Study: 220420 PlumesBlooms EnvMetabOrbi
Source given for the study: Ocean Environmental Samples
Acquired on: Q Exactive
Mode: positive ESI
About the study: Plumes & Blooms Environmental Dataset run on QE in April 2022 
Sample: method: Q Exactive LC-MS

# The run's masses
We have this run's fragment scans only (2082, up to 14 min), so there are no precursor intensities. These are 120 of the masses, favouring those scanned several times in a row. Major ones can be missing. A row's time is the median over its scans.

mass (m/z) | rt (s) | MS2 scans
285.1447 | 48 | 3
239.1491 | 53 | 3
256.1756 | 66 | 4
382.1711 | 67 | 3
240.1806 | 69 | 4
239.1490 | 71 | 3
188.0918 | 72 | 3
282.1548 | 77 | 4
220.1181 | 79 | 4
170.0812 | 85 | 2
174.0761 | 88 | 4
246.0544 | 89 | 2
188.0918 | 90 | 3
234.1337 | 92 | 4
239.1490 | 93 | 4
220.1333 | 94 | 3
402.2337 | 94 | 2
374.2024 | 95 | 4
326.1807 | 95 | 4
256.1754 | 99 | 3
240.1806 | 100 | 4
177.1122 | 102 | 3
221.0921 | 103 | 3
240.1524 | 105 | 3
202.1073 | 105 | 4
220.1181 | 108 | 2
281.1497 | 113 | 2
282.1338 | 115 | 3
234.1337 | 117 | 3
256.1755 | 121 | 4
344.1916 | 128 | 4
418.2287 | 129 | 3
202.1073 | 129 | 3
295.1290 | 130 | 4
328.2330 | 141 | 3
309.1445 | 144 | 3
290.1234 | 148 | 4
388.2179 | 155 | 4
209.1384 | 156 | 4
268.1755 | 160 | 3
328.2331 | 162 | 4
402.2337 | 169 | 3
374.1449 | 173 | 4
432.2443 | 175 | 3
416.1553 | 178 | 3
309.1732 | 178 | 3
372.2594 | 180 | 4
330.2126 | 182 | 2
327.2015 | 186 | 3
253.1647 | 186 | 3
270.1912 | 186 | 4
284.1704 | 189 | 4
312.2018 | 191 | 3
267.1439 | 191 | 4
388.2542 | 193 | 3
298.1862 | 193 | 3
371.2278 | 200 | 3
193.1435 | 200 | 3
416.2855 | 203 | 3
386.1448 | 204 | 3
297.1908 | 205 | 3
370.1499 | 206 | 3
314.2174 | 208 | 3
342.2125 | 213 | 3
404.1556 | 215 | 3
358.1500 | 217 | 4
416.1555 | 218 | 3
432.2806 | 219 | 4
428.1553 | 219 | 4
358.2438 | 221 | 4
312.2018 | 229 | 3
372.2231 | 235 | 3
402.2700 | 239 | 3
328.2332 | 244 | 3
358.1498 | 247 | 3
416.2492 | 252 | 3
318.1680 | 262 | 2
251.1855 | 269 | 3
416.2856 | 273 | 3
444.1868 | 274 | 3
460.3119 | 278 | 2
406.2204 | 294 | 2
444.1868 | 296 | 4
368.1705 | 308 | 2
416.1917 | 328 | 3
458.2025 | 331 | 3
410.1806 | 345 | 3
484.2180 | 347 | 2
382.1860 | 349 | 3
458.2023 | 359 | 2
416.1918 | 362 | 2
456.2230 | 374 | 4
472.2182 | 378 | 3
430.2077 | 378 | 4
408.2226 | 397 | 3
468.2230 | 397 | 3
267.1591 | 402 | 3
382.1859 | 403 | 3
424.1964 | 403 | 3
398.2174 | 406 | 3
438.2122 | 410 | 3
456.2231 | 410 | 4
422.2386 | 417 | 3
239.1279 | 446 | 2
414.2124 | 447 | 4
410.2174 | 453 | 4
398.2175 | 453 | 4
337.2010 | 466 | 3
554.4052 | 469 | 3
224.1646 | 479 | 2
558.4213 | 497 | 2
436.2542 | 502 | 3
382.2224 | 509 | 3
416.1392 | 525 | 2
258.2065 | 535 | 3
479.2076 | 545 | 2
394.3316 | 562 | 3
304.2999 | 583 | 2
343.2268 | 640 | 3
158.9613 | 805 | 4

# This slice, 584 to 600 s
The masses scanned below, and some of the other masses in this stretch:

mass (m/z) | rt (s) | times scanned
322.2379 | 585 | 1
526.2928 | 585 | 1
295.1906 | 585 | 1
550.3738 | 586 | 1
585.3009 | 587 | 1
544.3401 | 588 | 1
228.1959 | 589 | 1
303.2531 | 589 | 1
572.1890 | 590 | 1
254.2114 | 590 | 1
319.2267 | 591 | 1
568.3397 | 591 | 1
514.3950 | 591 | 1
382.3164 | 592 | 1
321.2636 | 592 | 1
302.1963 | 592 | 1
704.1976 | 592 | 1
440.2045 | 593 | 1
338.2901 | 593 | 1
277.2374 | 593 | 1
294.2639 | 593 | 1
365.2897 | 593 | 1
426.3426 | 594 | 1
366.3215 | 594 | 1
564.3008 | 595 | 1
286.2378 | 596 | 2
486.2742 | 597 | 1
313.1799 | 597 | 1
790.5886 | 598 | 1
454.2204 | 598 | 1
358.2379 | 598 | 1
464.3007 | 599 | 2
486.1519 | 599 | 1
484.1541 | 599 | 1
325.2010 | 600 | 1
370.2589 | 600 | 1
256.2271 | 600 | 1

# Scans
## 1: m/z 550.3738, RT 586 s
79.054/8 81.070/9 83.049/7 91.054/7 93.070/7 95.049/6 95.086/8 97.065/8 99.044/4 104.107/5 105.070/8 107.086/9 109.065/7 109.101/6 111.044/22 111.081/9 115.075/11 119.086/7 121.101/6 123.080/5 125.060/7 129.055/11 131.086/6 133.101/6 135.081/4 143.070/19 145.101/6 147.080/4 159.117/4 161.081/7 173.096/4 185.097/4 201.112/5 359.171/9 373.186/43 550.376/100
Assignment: Tentative composition C31H52NO7+. A better scan would help confirm this. Estimated probability 0.87.
Peak assignments:
79.054: C6H7+
81.070: C6H9+
83.049: C5H7O+
91.054: C7H7+
93.070: C7H9+
95.049: C6H7O+
95.086: C7H11+
97.065: C6H9O+
99.044: C5H7O2+
104.107: C5H14NO+
105.070: C8H9+
107.086: C8H11+
109.065: C7H9O+
109.101: C8H13+
111.044: C6H7O2+
111.081: C7H11O+
115.075: C6H11O2+
119.086: C9H11+
121.101: C9H13+
123.080: C8H11O+
125.060: C7H9O2+
129.055: C6H9O3+
131.086: C10H11+
133.101: C10H13+
135.081: C9H11O+
143.070: C7H11O3+
145.101: C11H13+
147.080: C10H11O+
159.117: C12H15+
161.081: C7H13O4+
173.096: C12H13O+
185.097: C13H13O+
201.112: C10H17O4+
550.376: C31H52NO7+ (precursor)

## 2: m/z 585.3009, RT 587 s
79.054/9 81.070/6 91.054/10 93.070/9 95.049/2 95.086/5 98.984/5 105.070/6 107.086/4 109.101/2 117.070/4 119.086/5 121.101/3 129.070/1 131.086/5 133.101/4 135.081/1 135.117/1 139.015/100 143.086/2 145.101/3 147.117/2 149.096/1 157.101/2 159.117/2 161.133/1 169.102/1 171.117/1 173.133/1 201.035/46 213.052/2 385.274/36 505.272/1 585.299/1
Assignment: Low-mass fragments fit 131.086 C10H11+, 119.086 C9H11+, 105.070 C8H9+, 95.086 C7H11+, 93.070 C7H9+, 91.054 C7H7+, 81.070 C6H9+, 79.054 C6H7+. No confident formula. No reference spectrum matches.

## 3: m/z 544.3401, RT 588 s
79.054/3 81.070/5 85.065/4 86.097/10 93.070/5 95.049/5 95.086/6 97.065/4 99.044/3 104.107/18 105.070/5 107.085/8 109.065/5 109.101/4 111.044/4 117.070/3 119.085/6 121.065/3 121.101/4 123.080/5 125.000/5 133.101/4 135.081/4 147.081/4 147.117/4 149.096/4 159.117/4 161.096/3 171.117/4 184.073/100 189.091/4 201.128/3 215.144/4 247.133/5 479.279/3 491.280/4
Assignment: Level 3: LPC 20:4 | C28H50NO7P | [M+H]+. The chain is known only by its carbons and double bonds.
Peak assignments:
81.070: C6H9+
86.097: C5H12N+
93.070: C7H9+
95.049: C6H7O+
95.086: C7H11+
104.107: C5H14NO+
105.070: C8H9+
107.085: C8H11+
109.065: C7H9O+
109.101: C8H13+
119.085: C9H11+
121.101: C9H13+
123.080: C8H11O+
125.000: C2H6O4P+
133.101: C10H13+
135.081: C9H11O+
149.096: C10H13O+
159.117: C12H15+
184.073: C5H15NO4P+
247.133: C15H19O3+

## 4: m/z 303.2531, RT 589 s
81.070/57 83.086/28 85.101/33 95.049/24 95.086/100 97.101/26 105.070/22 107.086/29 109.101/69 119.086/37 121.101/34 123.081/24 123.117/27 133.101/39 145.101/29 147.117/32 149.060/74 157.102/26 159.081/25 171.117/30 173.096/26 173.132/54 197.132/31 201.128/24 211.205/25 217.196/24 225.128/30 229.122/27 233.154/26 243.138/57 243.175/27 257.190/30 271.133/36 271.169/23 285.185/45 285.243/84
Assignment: Tentatively the lipid MG 14:0 (C17H34O4, [M+H]+). Estimated probability 0.60.
Peak assignments:
81.070: C6H9+
83.086: C6H11+
85.101: C6H13+
95.049: C6H7O+
95.086: C7H11+
97.101: C7H13+
105.070: C8H9+
107.086: C8H11+
109.101: C8H13+
119.086: C9H11+
121.101: C9H13+
123.081: C8H11O+
123.117: C9H15+
133.101: C10H13+
145.101: C11H13+
147.117: C11H15+
211.205: C14H27O+ loss of C3H8O3
217.196: C16H25+
285.243: C17H33O3+ loss of H2O

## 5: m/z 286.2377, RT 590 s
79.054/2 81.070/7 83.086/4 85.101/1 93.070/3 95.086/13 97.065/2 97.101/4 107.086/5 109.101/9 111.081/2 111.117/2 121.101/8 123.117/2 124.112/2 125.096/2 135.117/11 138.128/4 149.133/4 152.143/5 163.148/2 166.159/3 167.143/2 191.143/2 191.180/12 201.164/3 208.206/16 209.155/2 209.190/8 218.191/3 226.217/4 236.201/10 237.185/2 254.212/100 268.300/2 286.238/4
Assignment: The ion is C16H32NO3+. Estimated probability 1.00.
Peak assignments:
81.070: C6H9+
83.086: C6H11+
95.086: C7H11+ loss of C9H21NO3
107.086: C8H11+
109.101: C8H13+ loss of C8H19NO3
121.101: C9H13+
135.117: C10H15+
138.128: C9H16N+ loss of C7H16O3
149.133: C11H17+
152.143: C10H18N+ loss of C6H14O3
191.180: C14H23+
208.206: C14H26N+ loss of C2H6O3
209.190: C14H25O+ loss of C2H7NO2
236.201: C15H26NO+
254.212: C15H28NO2+ loss of CH4O
286.238: C16H32NO3+ (precursor)

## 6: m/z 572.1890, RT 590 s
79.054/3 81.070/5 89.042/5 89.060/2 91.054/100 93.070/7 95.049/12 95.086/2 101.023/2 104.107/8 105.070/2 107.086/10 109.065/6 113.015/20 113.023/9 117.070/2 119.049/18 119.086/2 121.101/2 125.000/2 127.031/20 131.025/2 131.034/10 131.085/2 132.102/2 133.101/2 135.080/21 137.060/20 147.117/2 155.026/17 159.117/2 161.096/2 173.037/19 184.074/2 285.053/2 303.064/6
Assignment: Low-mass fragments fit 137.060 C8H9O2+, 135.080 C9H11O+, 131.034 C5H7O4+, 113.023 C5H5O3+, 109.065 C7H9O+, 107.086 C8H11+, 104.107 C5H14NO+, 95.049 C6H7O+, 93.070 C7H9+, 91.054 C7H7+, 81.070 C6H9+. Ranked ion formulas (unconfirmed): C25H35NO12P+ 0.27. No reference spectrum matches.

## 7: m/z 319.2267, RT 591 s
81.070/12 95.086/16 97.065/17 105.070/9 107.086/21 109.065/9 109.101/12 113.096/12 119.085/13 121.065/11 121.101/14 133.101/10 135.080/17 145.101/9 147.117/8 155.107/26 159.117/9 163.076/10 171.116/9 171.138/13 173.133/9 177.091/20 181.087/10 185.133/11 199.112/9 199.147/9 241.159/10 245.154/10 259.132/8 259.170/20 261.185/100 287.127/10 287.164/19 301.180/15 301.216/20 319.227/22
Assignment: The ion is C20H31O3+. Estimated probability 1.00.
Peak assignments:
81.070: C6H9+
95.086: C7H11+
97.065: C6H9O+
105.070: C8H9+
107.086: C8H11+
109.065: C7H9O+
109.101: C8H13+
113.096: C7H13O+
119.085: C9H11+
121.065: C8H9O+ loss of C12H22O2
121.101: C9H13+ loss of C11H18O3
133.101: C10H13+ loss of C10H18O3
135.080: C9H11O+ loss of C11H20O2
145.101: C11H13+ loss of C9H18O3
147.117: C11H15+ loss of C9H16O3
155.107: C9H15O2+ loss of C11H16O
159.117: C12H15+ loss of C8H16O3
163.076: C10H11O2+ loss of C10H20O
171.116: C13H15+ loss of C7H16O3
171.138: C10H19O2+ loss of C10H12O
173.133: C13H17+ loss of C7H14O3
177.091: C11H13O2+ loss of C9H18O
181.087: C10H13O3+ loss of C10H18
185.133: C14H17+ loss of C6H14O3
199.147: C15H19+ loss of C5H12O3
241.159: C17H21O+
245.154: C16H21O2+ loss of C4H10O
259.170: C17H23O2+ loss of C3H8O
261.185: C17H25O2+ loss of C3H6O
301.216: C20H29O2+ loss of H2O
319.227: C20H31O3+ (precursor)

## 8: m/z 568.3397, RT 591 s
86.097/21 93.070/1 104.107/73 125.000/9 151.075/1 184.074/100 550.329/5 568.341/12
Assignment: LPC 22:6, C30H50NO7P, [M+H]+; lysophosphatidylcholine by its class-specific fragments.
Peak assignments:
86.097: C5H12N+
104.107: C5H14NO+
125.000: C2H6O4P+
184.074: C5H15NO4P+
550.329: C30H49NO6P+ loss of H2O
568.341: C30H51NO7P+ (precursor)

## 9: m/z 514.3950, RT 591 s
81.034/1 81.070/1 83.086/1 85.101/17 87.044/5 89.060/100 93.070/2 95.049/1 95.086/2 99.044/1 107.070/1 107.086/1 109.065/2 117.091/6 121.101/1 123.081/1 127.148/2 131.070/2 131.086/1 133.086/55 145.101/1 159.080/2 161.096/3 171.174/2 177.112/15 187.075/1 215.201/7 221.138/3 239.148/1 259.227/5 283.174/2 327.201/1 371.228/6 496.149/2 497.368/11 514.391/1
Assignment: Tentatively CCCCCCCCCOCCOCCOCCOCCOCCOCCOCCOCCO (C25H52O9, [M+NH4]+). Estimated probability 0.64. Class: Organooxygen compounds.
Peak assignments:
85.101: C6H13+
87.044: C4H7O2+
89.060: C4H9O2+
117.091: C6H13O2+
133.086: C6H13O3+
177.112: C8H17O4+
215.201: C13H27O2+
259.227: C15H31O3+
371.228: C16H35O9+ loss of C9H21N
497.368: C25H53O9+ loss of NH3
514.391: C25H56NO9+ (precursor)
Structure candidates for C25H52O9 [M+NH4]+, most likely first:
CCCCCCCCCOCCOCCOCCOCCOCCOCCOCCOCCO: 0.64
other: 0.36

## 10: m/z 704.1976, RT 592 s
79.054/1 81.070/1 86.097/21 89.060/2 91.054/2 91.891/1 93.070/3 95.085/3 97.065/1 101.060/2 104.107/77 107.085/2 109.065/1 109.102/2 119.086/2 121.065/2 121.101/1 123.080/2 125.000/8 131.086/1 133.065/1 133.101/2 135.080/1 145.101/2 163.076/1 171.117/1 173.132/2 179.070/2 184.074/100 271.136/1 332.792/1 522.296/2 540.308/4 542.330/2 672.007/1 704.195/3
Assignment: Ranked ion formulas (unconfirmed): C36H34NO14+ 0.64. If C36H34NO14+: fragment formulas: 104.107 C5H14NO+, 86.097 C5H12N+. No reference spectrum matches.

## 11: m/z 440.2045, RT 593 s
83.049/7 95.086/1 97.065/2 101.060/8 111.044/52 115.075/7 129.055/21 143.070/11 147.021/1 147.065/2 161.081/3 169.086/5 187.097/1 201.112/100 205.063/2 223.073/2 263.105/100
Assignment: Tentative composition C19H35ClNO8+. Estimated probability 0.55.
Peak assignments:
83.049: C5H7O+
101.060: C5H9O2+
111.044: C6H7O2+
115.075: C6H11O2+
129.055: C6H9O3+
143.070: C7H11O3+
169.086: C9H13O3+
201.112: C10H17O4+
263.105: C12H20ClO4+ loss of C7H15NO4

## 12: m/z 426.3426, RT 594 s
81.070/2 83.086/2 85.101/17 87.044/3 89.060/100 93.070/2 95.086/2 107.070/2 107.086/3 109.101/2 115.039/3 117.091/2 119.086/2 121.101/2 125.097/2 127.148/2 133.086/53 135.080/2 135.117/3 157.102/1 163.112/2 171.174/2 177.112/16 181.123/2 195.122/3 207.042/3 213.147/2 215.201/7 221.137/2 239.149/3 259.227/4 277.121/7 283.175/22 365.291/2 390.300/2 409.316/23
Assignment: Tentatively CCCCCCCCCOCCOCCOCCOCCOCCOCCO (C21H44O7, [M+NH4]+). Estimated probability 0.64. Class: Organooxygen compounds.
Peak assignments:
85.101: C6H13+
89.060: C4H9O2+
133.086: C6H13O3+
177.112: C8H17O4+
215.201: C13H27O2+
283.175: C12H27O7+ loss of C9H21N
409.316: C21H45O7+ loss of NH3
Structure candidates for C21H44O7 [M+NH4]+, most likely first:
CCCCCCCCCOCCOCCOCCOCCOCCOCCO: 0.64
other: 0.36

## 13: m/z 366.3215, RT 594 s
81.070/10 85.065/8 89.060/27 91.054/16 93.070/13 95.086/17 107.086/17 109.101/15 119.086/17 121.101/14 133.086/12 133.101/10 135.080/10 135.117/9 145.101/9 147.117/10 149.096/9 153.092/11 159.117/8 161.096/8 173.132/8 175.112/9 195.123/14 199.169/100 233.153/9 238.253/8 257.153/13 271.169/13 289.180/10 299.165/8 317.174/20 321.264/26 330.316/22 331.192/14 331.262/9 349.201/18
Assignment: Mass differences fit C2H7N to 321.264. Low-mass fragments fit 159.117 C12H15+, 153.092 C9H13O2+, 149.096 C10H13O+, 147.117 C11H15+, 145.101 C11H13+, 135.117 C10H15+, 135.080 C9H11O+, 133.101 C10H13+, 133.086 C6H13O3+, 121.101 C9H13+, 119.086 C9H11+, 109.101 C8H13+, 107.086 C8H11+, 95.086 C7H11+, 93.070 C7H9+, 91.054 C7H7+, 89.060 C4H9O2+, 85.065 C5H9O+, 81.070 C6H9+. No confident formula. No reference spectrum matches.

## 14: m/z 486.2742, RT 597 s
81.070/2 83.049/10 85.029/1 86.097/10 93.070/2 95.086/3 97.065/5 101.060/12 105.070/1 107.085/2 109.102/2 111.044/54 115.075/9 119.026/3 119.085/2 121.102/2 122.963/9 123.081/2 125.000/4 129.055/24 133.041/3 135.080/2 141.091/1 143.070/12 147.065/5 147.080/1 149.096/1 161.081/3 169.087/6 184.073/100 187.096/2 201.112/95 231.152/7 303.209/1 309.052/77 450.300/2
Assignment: Low-mass fragments fit 169.087 C9H13O3+, 147.065 C6H11O4+, 143.070 C7H11O3+, 129.055 C6H9O3+, 115.075 C6H11O2+, 111.044 C6H7O2+, 101.060 C5H9O2+, 86.097 C5H12N+, 83.049 C5H7O+. No confident formula. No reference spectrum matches.

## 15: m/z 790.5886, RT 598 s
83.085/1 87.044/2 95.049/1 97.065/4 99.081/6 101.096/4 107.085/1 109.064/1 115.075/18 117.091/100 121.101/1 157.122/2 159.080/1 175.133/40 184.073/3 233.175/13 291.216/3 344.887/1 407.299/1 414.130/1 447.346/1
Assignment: [M+NH4]+ of C39H80O14, probably CC(O)COC(C)COC(C)COC(C)COC(C)COC(C)COC(C)COC(C)COC(C)COC(C)COC(C)COC(C)COC(C)CO. Estimated probability 0.76. Class: Organooxygen compounds.
Peak assignments:
97.065: C6H9O+
99.081: C6H11O+
101.096: C6H13O+
115.075: C6H11O2+
117.091: C6H13O2+
175.133: C9H19O3+
233.175: C12H25O4+
Structure candidates for C39H80O14 [M+NH4]+, most likely first:
CC(O)COC(C)COC(C)COC(C)COC(C)COC(C)COC(C)COC(C)COC(C)COC(C)COC(C)COC(C)COC(C)CO: 0.76
other: 0.24

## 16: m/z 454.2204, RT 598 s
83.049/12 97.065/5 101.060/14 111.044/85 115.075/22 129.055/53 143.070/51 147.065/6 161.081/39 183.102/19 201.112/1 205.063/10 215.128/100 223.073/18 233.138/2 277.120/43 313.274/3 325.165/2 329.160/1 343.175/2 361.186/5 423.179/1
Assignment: Low-mass fragments fit 161.081 C7H13O4+, 147.065 C6H11O4+, 143.070 C7H11O3+, 129.055 C6H9O3+, 115.075 C6H11O2+, 111.044 C6H7O2+, 101.060 C5H9O2+, 83.049 C5H7O+. Ranked ion formulas (unconfirmed): C19H37NO9P+ 0.23. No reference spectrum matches.

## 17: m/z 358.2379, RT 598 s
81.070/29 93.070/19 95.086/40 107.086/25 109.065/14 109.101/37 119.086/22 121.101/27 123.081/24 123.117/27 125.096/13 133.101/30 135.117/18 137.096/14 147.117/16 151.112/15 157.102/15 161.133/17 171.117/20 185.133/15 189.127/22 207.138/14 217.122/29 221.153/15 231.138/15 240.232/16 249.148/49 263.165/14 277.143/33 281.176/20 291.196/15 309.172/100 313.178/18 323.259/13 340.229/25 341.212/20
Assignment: Tentative composition C22H32NO3+. Estimated probability 0.90.
Peak assignments:
81.070: C6H9+
93.070: C7H9+
95.086: C7H11+
107.086: C8H11+
109.065: C7H9O+
109.101: C8H13+
119.086: C9H11+
121.101: C9H13+
123.081: C8H11O+
123.117: C9H15+
125.096: C8H13O+
133.101: C10H13+
135.117: C10H15+
137.096: C9H13O+
147.117: C11H15+
151.112: C10H15O+
157.102: C12H13+
161.133: C12H17+ loss of C10H15NO3
171.117: C13H15+ loss of C9H17NO3
185.133: C14H17+ loss of C8H15NO3
189.127: C13H17O+ loss of C9H15NO2
207.138: C13H19O2+ loss of C9H13NO
217.122: C14H17O2+ loss of C8H15NO
221.153: C14H21O2+ loss of C8H11NO
231.138: C15H19O2+ loss of C7H13NO
249.148: C15H21O3+ loss of C7H11N
263.165: C16H23O3+ loss of C6H9N
291.196: C18H27O3+ loss of C4H5N
341.212: C22H29O3+ loss of NH3

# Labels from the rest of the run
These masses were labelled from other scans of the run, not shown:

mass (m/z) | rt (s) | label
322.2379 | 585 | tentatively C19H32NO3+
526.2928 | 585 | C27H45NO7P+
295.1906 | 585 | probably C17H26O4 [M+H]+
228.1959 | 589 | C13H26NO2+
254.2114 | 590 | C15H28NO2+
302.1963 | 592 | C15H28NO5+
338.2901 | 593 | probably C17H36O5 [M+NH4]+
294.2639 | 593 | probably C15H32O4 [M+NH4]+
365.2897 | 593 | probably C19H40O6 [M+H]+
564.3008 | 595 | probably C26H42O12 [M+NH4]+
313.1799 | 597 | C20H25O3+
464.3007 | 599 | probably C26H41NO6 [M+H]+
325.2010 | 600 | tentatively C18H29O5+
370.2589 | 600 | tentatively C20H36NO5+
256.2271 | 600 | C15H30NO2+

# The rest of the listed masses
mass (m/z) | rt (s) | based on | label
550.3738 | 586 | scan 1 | tentatively C31H52NO7+
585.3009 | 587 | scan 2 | unlabelled
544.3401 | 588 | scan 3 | LPC 20:4, C28H50NO7P [M+H]+
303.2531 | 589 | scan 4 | tentatively MG 14:0, C17H34O4 [M+H]+
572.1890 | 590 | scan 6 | unlabelled
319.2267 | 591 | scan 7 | C20H31O3+
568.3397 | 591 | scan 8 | LPC 22:6, C30H50NO7P [M+H]+
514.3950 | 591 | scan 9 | tentatively CCCCCCCCCOCCOCCOCCOCCOCCOCCOCCOCCO, C25H52O9 [M+NH4]+, usually a lab contaminant
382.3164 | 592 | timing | probably [M+NH4]+ of the molecule that gives 365.2897 (C19H40O6)
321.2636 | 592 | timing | probably [M+H]+ of the molecule that gives 338.2901 (C17H36O5)
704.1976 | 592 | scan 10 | unlabelled
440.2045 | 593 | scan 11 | tentatively C19H35ClNO8+
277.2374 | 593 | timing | probably [M+H]+ of the molecule that gives 294.2639 (C15H32O4)
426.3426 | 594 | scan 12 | tentatively CCCCCCCCCOCCOCCOCCOCCOCCOCCO, C21H44O7 [M+NH4]+, usually a lab contaminant
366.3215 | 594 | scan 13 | unlabelled
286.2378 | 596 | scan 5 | C16H32NO3+
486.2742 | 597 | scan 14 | unlabelled
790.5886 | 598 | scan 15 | likely CC(O)COC(C)COC(C)COC(C)COC(C)COC(C)COC(C)COC(C)COC(C)COC(C)COC(C)COC(C)COC(C)CO, C39H80O14 [M+NH4]+, usually a lab contaminant
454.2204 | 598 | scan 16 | unlabelled
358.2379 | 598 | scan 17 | tentatively C22H32NO3+
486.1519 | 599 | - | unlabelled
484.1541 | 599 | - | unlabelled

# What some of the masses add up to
- At 593 s, 2 masses probably come from one molecule, C17H36O5: 338.2901 [M+NH4]+ and 321.2636 [M+H]+.
- At 593 s, 2 masses probably come from one molecule, C15H32O4: 294.2639 [M+NH4]+ and 277.2374 [M+H]+.
- At 593 s, 2 masses probably come from one molecule, C19H40O6: 365.2897 [M+H]+ and 382.3164 [M+NH4]+.